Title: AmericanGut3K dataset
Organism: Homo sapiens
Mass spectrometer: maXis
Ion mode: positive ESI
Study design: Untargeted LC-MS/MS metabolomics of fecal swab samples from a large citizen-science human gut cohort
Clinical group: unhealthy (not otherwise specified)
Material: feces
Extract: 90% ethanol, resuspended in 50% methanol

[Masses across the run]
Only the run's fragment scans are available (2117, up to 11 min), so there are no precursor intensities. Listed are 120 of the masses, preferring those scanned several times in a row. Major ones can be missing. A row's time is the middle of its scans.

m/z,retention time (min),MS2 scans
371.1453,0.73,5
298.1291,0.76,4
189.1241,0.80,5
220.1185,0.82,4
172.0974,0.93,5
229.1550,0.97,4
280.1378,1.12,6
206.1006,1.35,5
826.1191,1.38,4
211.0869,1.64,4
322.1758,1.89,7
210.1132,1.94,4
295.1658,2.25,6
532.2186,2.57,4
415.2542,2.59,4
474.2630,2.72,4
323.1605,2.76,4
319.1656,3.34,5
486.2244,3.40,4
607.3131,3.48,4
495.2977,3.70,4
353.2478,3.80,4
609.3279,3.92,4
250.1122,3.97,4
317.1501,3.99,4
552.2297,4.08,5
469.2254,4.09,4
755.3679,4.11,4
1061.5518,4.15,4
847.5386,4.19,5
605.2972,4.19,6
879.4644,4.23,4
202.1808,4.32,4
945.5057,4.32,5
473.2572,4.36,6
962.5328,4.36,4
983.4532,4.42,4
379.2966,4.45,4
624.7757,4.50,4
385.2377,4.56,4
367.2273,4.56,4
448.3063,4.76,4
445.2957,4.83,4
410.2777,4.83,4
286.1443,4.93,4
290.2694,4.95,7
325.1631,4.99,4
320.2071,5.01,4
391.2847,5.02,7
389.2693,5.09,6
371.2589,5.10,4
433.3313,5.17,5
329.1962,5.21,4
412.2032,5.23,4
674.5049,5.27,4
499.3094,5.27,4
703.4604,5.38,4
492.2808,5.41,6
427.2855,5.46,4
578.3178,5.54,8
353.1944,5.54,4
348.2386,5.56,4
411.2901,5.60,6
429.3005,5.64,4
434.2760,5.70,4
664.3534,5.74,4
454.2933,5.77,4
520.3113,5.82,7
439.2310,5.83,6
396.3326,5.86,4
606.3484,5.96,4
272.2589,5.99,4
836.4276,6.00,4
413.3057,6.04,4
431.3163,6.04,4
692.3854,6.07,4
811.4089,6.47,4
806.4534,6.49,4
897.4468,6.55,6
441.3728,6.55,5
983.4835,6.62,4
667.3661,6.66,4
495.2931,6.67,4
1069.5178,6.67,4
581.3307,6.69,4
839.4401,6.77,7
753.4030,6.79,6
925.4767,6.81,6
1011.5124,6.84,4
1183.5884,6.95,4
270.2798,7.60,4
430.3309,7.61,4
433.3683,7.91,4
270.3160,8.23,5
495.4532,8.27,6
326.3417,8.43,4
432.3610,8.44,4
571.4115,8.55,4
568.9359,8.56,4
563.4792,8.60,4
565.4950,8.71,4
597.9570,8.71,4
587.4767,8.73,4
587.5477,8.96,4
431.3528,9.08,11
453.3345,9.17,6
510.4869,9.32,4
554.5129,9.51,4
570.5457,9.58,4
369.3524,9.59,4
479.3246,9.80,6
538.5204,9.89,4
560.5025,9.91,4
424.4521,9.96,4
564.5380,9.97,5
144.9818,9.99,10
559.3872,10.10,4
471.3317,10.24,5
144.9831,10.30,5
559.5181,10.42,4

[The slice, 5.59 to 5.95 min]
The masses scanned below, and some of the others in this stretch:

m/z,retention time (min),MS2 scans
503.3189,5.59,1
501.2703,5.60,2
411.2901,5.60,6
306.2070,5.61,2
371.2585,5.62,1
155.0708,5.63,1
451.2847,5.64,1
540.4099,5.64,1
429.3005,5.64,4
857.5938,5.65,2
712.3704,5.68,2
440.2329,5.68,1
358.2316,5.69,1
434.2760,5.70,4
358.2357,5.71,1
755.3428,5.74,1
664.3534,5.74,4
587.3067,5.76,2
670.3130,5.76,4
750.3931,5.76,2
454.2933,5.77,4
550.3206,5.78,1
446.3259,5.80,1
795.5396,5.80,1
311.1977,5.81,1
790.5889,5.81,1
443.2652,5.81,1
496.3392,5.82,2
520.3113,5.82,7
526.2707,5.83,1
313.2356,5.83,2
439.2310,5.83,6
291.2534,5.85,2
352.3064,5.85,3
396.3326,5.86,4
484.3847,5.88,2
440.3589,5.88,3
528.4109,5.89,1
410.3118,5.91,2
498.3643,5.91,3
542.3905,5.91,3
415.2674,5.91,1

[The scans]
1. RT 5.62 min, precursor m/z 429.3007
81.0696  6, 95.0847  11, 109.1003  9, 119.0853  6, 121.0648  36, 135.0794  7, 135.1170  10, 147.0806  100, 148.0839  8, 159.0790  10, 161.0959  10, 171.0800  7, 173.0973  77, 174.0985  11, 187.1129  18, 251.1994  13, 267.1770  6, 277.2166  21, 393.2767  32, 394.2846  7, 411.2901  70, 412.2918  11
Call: Likely formula C27H40O4 ([M+H]+, ion C27H41O4+). Class: Steroids and steroid derivatives.
Fragment ions:
  m/z 81.0696 C6H9+
  m/z 95.0847 C7H11+
  m/z 109.1003 C8H13+
  m/z 119.0853 C9H11+
  m/z 121.0648 C8H9O+
  m/z 135.0794 C9H11O+
  m/z 135.1170 C10H15+
  m/z 147.0806 C10H11O+
  m/z 161.0959 C11H13O+
  m/z 171.0800 C12H11O+
  m/z 251.1994 C16H27O2+ (C11H14O2 lost)
  m/z 277.2166 C18H29O2+ (C9H12O2 lost)
  m/z 393.2767 C27H37O2+ (2 H2O lost)
  m/z 411.2901 C27H39O3+ (H2O lost)

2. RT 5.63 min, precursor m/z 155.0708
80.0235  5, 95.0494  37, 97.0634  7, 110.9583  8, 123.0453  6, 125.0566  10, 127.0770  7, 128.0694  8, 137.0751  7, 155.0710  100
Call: Tentative composition C8H11O3+.

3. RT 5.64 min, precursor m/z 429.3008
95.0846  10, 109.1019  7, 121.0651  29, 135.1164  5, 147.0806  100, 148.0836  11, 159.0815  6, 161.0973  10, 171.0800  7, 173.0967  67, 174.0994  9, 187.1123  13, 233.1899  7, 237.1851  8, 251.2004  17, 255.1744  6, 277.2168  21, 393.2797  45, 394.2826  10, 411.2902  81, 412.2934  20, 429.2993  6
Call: Likely formula C27H40O4 ([M+H]+, ion C27H41O4+). Class: Steroids and steroid derivatives.
Fragment ions:
  m/z 95.0846 C7H11+
  m/z 109.1019 C8H13+
  m/z 121.0651 C8H9O+
  m/z 135.1164 C10H15+
  m/z 147.0806 C10H11O+
  m/z 171.0800 C12H11O+
  m/z 173.0967 C12H13O+
  m/z 187.1123 C13H15O+
  m/z 233.1899 C16H25O+ (C11H16O3 lost)
  m/z 237.1851 C15H25O2+ (C12H16O2 lost)
  m/z 251.2004 C16H27O2+ (C11H14O2 lost)
  m/z 255.1744 C18H23O+ (C9H18O3 lost)
  m/z 277.2168 C18H29O2+ (C9H12O2 lost)
  m/z 393.2797 C27H37O2+ (2 H2O lost)
  m/z 411.2902 C27H39O3+ (H2O lost)
  m/z 429.2993 precursor

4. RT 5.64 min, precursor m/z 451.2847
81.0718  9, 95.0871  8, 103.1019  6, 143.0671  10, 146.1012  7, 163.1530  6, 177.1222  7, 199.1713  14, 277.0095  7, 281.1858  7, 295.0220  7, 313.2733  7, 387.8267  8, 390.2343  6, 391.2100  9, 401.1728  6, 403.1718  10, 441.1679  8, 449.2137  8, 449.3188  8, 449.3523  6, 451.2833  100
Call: Comes out with scan 1, and together they fit one molecule, C27H40O4, as [M+H]+ there and [M+Na]+ here. So this ion is probably C27H40NaO4+.

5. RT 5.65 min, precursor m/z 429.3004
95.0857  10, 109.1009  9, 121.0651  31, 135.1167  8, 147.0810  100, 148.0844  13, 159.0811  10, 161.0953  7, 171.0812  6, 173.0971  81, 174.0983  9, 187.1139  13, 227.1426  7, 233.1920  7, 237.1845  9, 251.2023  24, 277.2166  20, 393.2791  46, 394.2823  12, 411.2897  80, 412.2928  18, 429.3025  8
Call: Likely formula C27H40O4 ([M+H]+, ion C27H41O4+). Class: Steroids and steroid derivatives.
Fragment ions:
  m/z 95.0857 C7H11+
  m/z 109.1009 C8H13+
  m/z 121.0651 C8H9O+
  m/z 135.1167 C10H15+
  m/z 147.0810 C10H11O+
  m/z 159.0811 C11H11O+
  m/z 161.0953 C11H13O+
  m/z 227.1426 C16H19O+
  m/z 237.1845 C15H25O2+ (C12H16O2 lost)
  m/z 277.2166 C18H29O2+ (C9H12O2 lost)
  m/z 393.2791 C27H37O2+ (2 H2O lost)
  m/z 411.2897 C27H39O3+ (H2O lost)
  m/z 429.3025 precursor

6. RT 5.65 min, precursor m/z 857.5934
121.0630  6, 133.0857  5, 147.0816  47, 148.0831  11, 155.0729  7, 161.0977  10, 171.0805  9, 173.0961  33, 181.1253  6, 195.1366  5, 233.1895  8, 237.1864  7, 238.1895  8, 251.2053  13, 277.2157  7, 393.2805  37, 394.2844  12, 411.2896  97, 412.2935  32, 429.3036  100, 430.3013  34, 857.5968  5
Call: Comes out with scan 1, and together they fit one molecule, C27H40O4, as [M+H]+ there and [2M+H]+ here. That would make the ion C54H81O8+.

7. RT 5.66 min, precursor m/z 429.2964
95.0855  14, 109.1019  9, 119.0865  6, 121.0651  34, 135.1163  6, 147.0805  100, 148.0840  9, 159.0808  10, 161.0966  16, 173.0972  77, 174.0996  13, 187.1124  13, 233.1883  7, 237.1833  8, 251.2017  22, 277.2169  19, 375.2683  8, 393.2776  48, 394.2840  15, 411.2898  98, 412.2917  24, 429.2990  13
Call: Small ions: 135.1163 C10H15+, 121.0651 C8H9O+, 109.1019 C8H13+, 95.0855 C7H11+.

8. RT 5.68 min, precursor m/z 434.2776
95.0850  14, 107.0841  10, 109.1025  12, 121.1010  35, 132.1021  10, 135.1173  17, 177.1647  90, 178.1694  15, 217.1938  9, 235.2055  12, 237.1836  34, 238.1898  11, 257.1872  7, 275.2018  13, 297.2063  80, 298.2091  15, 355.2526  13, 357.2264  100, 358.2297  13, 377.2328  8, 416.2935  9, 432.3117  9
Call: Likely formula C21H36O8 ([M+NH4]+, ion C21H40NO8+). Class: Carboxylic acids and derivatives.
Fragment ions:
  m/z 95.0850 C7H11+
  m/z 121.1010 C9H13+
  m/z 135.1173 C10H15+
  m/z 217.1938 C16H25+
  m/z 235.2055 C16H27O+ (C5H13NO7 lost)
  m/z 237.1836 C15H25O2+ (C6H15NO6 lost)
  m/z 297.2063 C17H29O4+ (C4H11NO4 lost)
  m/z 357.2264 C19H33O6+ (C2H7NO2 lost)
Structure candidates for C21H36O8 [M+NH4]+, most likely first:
  [7-acetyloxy-4,4-bis(3-acetyloxypropyl)heptyl] acetate, CC(=O)OCCCC(CCCOC(C)=O)(CCCOC(C)=O)CCCOC(C)=O 0.07
  [(2S,3S,4R)-2,3,4-triacetyloxytridecyl] acetate, CCCCCCCCCC(OC(C)=O)C(OC(C)=O)C(COC(C)=O)OC(C)=O 0.05
  none of these 0.88

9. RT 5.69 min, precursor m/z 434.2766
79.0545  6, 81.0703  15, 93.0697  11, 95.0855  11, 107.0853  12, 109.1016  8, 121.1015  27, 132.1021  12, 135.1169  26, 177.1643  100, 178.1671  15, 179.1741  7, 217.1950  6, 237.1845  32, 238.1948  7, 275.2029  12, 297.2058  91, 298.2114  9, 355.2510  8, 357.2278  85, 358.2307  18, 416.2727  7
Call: Likely formula C21H36O8 ([M+NH4]+, ion C21H40NO8+). Class: Carboxylic acids and derivatives.
Fragment ions:
  m/z 79.0545 C6H7+
  m/z 81.0703 C6H9+
  m/z 93.0697 C7H9+
  m/z 95.0855 C7H11+
  m/z 107.0853 C8H11+
  m/z 109.1016 C8H13+
  m/z 121.1015 C9H13+
  m/z 135.1169 C10H15+
  m/z 177.1643 C13H21+
  m/z 217.1950 C16H25+
  m/z 237.1845 C15H25O2+ (C6H15NO6 lost)
  m/z 297.2058 C17H29O4+ (C4H11NO4 lost)
  m/z 357.2278 C19H33O6+ (C2H7NO2 lost)
Structure candidates for C21H36O8 [M+NH4]+, most likely first:
  [7-acetyloxy-4,4-bis(3-acetyloxypropyl)heptyl] acetate, CC(=O)OCCCC(CCCOC(C)=O)(CCCOC(C)=O)CCCOC(C)=O 0.08
  [(2S,3S,4R)-2,3,4-triacetyloxytridecyl] acetate, CCCCCCCCCC(OC(C)=O)C(OC(C)=O)C(COC(C)=O)OC(C)=O 0.05
  none of these 0.87

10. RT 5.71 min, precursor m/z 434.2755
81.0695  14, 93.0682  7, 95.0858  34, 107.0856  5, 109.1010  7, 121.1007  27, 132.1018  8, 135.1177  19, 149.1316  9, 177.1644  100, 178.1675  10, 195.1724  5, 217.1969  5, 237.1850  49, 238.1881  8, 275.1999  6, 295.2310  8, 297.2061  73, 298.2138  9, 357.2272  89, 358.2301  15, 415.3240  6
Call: Likely formula C21H36O8 ([M+NH4]+, ion C21H40NO8+). Class: Carboxylic acids and derivatives.
Fragment ions:
  m/z 81.0695 C6H9+
  m/z 95.0858 C7H11+
  m/z 107.0856 C8H11+
  m/z 109.1010 C8H13+
  m/z 121.1007 C9H13+
  m/z 149.1316 C11H17+
  m/z 177.1644 C13H21+
  m/z 237.1850 C15H25O2+ (C6H15NO6 lost)
  m/z 275.1999 C18H27O2+
  m/z 297.2061 C17H29O4+ (C4H11NO4 lost)
  m/z 357.2272 C19H33O6+ (C2H7NO2 lost)
Structure candidates for C21H36O8 [M+NH4]+, most likely first:
  [7-acetyloxy-4,4-bis(3-acetyloxypropyl)heptyl] acetate, CC(=O)OCCCC(CCCOC(C)=O)(CCCOC(C)=O)CCCOC(C)=O 0.08
  [(2S,3S,4R)-2,3,4-triacetyloxytridecyl] acetate, CCCCCCCCCC(OC(C)=O)C(OC(C)=O)C(COC(C)=O)OC(C)=O 0.05
  none of these 0.87

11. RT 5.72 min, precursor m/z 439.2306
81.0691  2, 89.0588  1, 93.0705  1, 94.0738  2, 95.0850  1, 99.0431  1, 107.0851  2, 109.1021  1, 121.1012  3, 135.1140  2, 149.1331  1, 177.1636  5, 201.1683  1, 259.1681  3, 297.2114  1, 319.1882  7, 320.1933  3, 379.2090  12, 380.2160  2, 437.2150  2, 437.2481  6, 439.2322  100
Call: Likely formula C21H36O8 ([M+Na]+, ion C21H36NaO8+). Class: Carboxylic acids and derivatives.
Fragment ions:
  m/z 81.0691 C6H9+
  m/z 89.0588 C4H9O2+
  m/z 93.0705 C7H9+
  m/z 95.0850 C7H11+
  m/z 99.0431 C5H7O2+
  m/z 107.0851 C8H11+
  m/z 121.1012 C9H13+
  m/z 149.1331 C11H17+
  m/z 177.1636 C13H21+
  m/z 379.2090 C19H32NaO6+ (C2H4O2 lost)
  m/z 439.2322 precursor

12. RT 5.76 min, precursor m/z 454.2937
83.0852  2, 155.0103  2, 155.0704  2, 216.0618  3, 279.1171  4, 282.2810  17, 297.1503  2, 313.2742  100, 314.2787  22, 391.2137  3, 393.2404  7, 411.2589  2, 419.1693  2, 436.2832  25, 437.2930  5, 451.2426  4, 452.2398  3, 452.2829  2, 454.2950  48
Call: [M+H]+ of LPE 16:0, C21H44NO7P (rule-based lipid annotation).
Fragment ions:
  m/z 313.2742 C19H37O3+ (C2H8NO4P lost)
  m/z 393.2404 C19H38O6P+ (C2H7NO lost)
  m/z 436.2832 C21H43NO6P+ (H2O lost)
  m/z 454.2950 precursor

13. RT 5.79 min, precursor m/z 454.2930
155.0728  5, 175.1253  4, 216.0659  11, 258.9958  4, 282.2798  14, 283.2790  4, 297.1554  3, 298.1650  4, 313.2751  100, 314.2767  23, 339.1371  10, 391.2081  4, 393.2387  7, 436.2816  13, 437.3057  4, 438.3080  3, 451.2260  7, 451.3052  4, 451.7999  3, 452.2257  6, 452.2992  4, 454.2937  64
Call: lysophosphatidylethanolamine; LPE 16:0; C21H44NO7P; [M+H]+.
Fragment ions:
  m/z 282.2798 C18H36NO+ (C3H9O6P lost)
  m/z 313.2751 C19H37O3+ (C2H8NO4P lost)
  m/z 393.2387 C19H38O6P+ (C2H7NO lost)
  m/z 436.2816 C21H43NO6P+ (H2O lost)
  m/z 454.2937 precursor

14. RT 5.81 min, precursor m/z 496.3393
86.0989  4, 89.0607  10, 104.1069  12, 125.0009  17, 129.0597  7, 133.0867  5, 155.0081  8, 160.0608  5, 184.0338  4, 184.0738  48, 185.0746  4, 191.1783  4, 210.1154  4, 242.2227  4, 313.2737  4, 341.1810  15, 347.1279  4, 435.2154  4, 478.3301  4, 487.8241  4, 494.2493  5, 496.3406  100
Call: LPC 16:0, C24H50NO7P, [M+H]+; lysophosphatidylcholine by its class-specific fragments.
Fragment ions:
  m/z 104.1069 C5H14NO+
  m/z 160.0608 C6H10NO4+
  m/z 184.0738 C5H15NO4P+
  m/z 191.1783 C14H23+
  m/z 313.2737 C19H37O3+ (C5H14NO4P lost)
  m/z 478.3301 C24H49NO6P+ (H2O lost)
  m/z 496.3406 precursor

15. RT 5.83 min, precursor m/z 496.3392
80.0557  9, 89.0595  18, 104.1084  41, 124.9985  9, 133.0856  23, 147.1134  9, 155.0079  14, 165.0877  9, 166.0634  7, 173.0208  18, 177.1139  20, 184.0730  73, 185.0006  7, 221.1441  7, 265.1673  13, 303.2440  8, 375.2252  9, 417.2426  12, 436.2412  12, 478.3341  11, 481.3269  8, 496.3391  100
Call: Composition C24H51NO7P+; not identified further. Class: Glycerophospholipids.
Fragment ions:
  m/z 124.9985 C2H6O4P+
  m/z 166.0634 C5H13NO3P+
  m/z 173.0208 C3H10O6P+
  m/z 184.0730 C5H15NO4P+
  m/z 185.0006 C7H6O4P+
  m/z 265.1673 C15H23NO3+•
  m/z 496.3391 precursor

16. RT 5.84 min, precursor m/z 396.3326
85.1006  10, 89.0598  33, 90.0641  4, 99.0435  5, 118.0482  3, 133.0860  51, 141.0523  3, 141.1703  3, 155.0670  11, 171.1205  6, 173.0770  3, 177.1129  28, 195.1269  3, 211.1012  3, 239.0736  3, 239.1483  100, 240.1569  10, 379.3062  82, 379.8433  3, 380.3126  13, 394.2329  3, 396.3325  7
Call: Likely formula C20H42O6 ([M+NH4]+, ion C20H46NO6+). Class: Organooxygen compounds.
Fragment ions:
  m/z 85.1006 C6H13+
  m/z 89.0598 C4H9O2+
  m/z 99.0435 C5H7O2+
  m/z 239.1483 C10H23O6+ (C10H23N lost)
  m/z 379.3062 C20H43O6+ (NH3 lost)
  m/z 396.3325 precursor
Structure candidates for C20H42O6 [M+NH4]+, most likely first:
  2-[2-[2-[2-(2-decoxyethoxy)ethoxy]ethoxy]ethoxy]ethanol, CCCCCCCCCCOCCOCCOCCOCCOCCO 0.35
  CC(C)CCCCCCCOCCOCCOCCOCCOCCO 0.11
  CCCCCCC(C)CCOCCOCCOCCOCCOCCO 0.05
  CCCCC(C)CCCCOCCOCCOCCOCCOCCO 0.05
  CCCCCCCC(C)COCCOCCOCCOCCOCCO 0.05
  none of these 0.39

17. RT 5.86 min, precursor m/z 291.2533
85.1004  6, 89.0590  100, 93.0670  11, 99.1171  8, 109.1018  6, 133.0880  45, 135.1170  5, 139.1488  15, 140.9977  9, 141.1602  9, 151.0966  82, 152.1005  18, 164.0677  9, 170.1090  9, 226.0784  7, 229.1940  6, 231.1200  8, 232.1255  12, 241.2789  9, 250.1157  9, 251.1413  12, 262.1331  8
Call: Likely formula C16H34O4 ([M+H]+, ion C16H35O4+). Class: Organooxygen compounds.
Fragment ions:
  m/z 85.1004 C6H13+
  m/z 99.1171 C7H15+ (C9H20O4 lost)
  m/z 109.1018 C8H13+
  m/z 135.1170 C10H15+
  m/z 139.1488 C10H19+
  m/z 151.0966 C6H15O4+ (C10H20 lost)
Structure candidates for C16H34O4 [M+H]+, most likely first:
  2-[2-(2-decoxyethoxy)ethoxy]ethanol, CCCCCCCCCCOCCOCCOCCO 0.38
  2-[2-[2-(3-methylnonoxy)ethoxy]ethoxy]ethanol, CCCCCCC(C)CCOCCOCCOCCO 0.04
  none of these 0.58

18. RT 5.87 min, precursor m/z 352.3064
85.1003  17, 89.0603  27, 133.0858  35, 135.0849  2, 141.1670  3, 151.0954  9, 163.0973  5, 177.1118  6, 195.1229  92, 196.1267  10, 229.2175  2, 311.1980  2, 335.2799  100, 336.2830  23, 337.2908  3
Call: Likely formula C18H38O5 ([M+NH4]+, ion C18H42NO5+). Class: Organooxygen compounds.
Fragment ions:
  m/z 85.1003 C6H13+
  m/z 151.0954 C6H15O4+
  m/z 195.1229 C8H19O5+ (C10H23N lost)
  m/z 335.2799 C18H39O5+ (NH3 lost)
Structure candidates for C18H38O5 [M+NH4]+, most likely first:
  2-[2-[2-(2-decoxyethoxy)ethoxy]ethoxy]ethanol, CCCCCCCCCCOCCOCCOCCOCCO 0.49
  2-[2-[2-[2-(2-methylnonoxy)ethoxy]ethoxy]ethoxy]ethanol, CCCCCCCC(C)COCCOCCOCCOCCO 0.06
  2-[2-[2-[2-(8-methylnonoxy)ethoxy]ethoxy]ethoxy]ethanol, CC(C)CCCCCCCOCCOCCOCCOCCO 0.06
  2-[2-[2-[2-(2-propylheptoxy)ethoxy]ethoxy]ethoxy]ethanol, CCCCCC(CCC)COCCOCCOCCOCCO 0.04
  none of these 0.35

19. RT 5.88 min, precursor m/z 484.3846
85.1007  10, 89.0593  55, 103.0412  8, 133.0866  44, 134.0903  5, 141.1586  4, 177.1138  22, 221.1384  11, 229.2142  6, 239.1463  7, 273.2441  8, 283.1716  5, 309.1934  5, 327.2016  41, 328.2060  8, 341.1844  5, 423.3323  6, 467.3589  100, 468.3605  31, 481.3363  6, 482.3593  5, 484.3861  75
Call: Composition C24H54NO8+; not identified further. Class: Organooxygen compounds.
Fragment ions:
  m/z 85.1007 C6H13+
  m/z 89.0593 C4H9O2+
  m/z 177.1138 C11H15NO+•
  m/z 221.1384 C10H21O5+
  m/z 229.2142 C14H29O2+
  m/z 327.2016 C14H31O8+ (C10H23N lost)
  m/z 423.3323 C22H47O7+ (C2H7NO lost)
  m/z 467.3589 C24H51O8+ (NH3 lost)
  m/z 484.3861 precursor

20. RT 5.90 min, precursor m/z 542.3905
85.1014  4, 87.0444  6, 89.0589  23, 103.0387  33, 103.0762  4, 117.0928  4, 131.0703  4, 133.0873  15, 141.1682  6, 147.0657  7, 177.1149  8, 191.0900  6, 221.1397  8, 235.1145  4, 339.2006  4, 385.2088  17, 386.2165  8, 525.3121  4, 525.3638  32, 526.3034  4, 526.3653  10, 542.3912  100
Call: Composition C26H56NO10+; not identified further.
Fragment ions:
  m/z 85.1014 C6H13+
  m/z 87.0444 C4H7O2+
  m/z 89.0589 C4H9O2+
  m/z 103.0387 C4H7O3+
  m/z 131.0703 C6H11O3+
  m/z 147.0657 C6H11O4+
  m/z 177.1149 C11H15NO+•
  m/z 191.0900 C8H15O5+
  m/z 221.1397 C13H19NO2+•
  m/z 339.2006 C15H31O8+
  m/z 525.3638 C26H53O10+ (NH3 lost)
  m/z 542.3912 precursor

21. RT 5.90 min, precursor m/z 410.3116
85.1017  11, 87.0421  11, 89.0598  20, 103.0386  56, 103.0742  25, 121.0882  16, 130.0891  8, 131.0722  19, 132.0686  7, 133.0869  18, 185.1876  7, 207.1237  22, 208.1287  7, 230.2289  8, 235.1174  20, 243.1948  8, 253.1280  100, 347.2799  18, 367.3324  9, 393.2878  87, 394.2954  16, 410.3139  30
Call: Composition C20H44NO7+; not identified further. Class: Carboxylic acids and derivatives.
Fragment ions:
  m/z 85.1017 C6H13+
  m/z 89.0598 C4H9O2+
  m/z 103.0386 C4H7O3+
  m/z 103.0742 C5H11O2+
  m/z 207.1237 C12H17NO2+•
  m/z 253.1280 C10H21O7+ (C10H23N lost)
  m/z 347.2799 C19H39O5+ (CH5NO2 lost)
  m/z 410.3139 precursor

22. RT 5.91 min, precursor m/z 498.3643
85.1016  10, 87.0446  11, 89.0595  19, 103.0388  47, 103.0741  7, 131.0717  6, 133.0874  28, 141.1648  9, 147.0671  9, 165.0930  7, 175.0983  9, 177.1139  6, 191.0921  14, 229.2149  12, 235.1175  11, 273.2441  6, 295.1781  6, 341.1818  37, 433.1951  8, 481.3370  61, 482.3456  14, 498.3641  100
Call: Composition C24H52NO9+; not identified further. Class: Carboxylic acids and derivatives.
Fragment ions:
  m/z 85.1016 C6H13+
  m/z 87.0446 C4H7O2+
  m/z 89.0595 C4H9O2+
  m/z 103.0388 C4H7O3+
  m/z 103.0741 C5H11O2+
  m/z 175.0983 C11H13NO+•
  m/z 191.0921 C8H15O5+
  m/z 229.2149 C14H29O2+
  m/z 235.1175 C10H19O6+
  m/z 273.2441 C19H31N+•
  m/z 341.1818 C14H29O9+ (C10H23N lost)
  m/z 481.3370 C24H49O9+ (NH3 lost)
  m/z 498.3641 precursor

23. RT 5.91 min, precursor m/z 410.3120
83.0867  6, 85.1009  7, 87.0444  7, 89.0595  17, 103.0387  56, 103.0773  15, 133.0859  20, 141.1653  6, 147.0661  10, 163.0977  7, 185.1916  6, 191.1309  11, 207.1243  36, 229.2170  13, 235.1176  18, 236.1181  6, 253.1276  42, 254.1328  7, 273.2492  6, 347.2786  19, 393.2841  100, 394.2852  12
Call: Composition C20H44NO7+; not identified further. Class: Carboxylic acids and derivatives.
Fragment ions:
  m/z 85.1009 C6H13+
  m/z 87.0444 C4H7O2+
  m/z 89.0595 C4H9O2+
  m/z 103.0387 C4H7O3+
  m/z 191.1309 C12H17NO+•
  m/z 207.1243 C12H17NO2+•
  m/z 229.2170 C14H29O2+ (C6H15NO5 lost)
  m/z 253.1276 C10H21O7+ (C10H23N lost)
  m/z 347.2786 C19H39O5+ (CH5NO2 lost)
  m/z 393.2841 C20H41O7+ (NH3 lost)

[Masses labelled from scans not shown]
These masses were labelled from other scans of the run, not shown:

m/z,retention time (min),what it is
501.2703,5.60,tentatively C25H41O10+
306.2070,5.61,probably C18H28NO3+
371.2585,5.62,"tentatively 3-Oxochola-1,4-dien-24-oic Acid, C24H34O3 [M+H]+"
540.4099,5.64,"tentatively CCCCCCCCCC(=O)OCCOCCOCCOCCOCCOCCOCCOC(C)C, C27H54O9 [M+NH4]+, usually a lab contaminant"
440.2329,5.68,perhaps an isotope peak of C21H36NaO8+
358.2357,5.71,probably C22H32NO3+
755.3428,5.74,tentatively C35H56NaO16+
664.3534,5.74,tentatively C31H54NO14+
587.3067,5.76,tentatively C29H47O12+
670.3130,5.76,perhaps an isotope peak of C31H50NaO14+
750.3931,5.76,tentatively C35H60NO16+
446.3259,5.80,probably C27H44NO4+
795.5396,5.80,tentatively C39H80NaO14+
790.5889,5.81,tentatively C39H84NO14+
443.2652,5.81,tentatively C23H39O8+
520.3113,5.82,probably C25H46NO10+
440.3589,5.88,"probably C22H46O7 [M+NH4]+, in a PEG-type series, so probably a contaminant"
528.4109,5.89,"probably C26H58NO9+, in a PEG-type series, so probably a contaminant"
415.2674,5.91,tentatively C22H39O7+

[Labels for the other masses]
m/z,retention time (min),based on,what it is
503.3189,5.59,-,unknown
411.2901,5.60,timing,probably [M+H-H2O]+ of the molecule that gives 429.3005 (C27H40O4)
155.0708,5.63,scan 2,tentatively C8H11O3+
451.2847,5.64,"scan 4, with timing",probably [M+Na]+ of the molecule that gives 429.3005 (C27H40O4)
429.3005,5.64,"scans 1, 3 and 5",probably C27H40O4 [M+H]+
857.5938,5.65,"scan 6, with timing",probably [2M+H]+ of the molecule that gives 429.3005 (C27H40O4)
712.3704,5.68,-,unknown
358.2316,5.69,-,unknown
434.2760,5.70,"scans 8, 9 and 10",probably C21H36O8 [M+NH4]+
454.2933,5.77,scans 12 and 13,"LPE 16:0, C21H44NO7P [M+H]+"
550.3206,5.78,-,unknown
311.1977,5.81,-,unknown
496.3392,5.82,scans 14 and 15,"LPC 16:0, C24H50NO7P [M+H]+"
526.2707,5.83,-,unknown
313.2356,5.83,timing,probably [M+Na]+ of the molecule that gives 291.2534 (C16H34O4)
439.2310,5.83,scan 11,probably C21H36O8 [M+Na]+
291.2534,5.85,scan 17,probably C16H34O4 [M+H]+
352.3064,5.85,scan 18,"probably C18H38O5 [M+NH4]+, in a PEG-type series, so probably a contaminant"
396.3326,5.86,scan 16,"probably C20H42O6 [M+NH4]+, in a PEG-type series, so probably a contaminant"
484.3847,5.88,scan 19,"C24H54NO8+, in a PEG-type series, so probably a contaminant"
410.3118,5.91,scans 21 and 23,C20H44NO7+
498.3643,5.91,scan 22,C24H52NO9+
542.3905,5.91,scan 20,C26H56NO10+

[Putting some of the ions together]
- At 5.64 min, 4 masses probably come from one molecule, C27H40O4: 429.3005 [M+H]+, 451.2847 [M+Na]+, 411.2901 [M+H-H2O]+ and 857.5938 [2M+H]+.
- At 5.85 min, 2 masses probably come from one molecule, C16H34O4: 291.2534 [M+H]+ and 313.2356 [M+Na]+.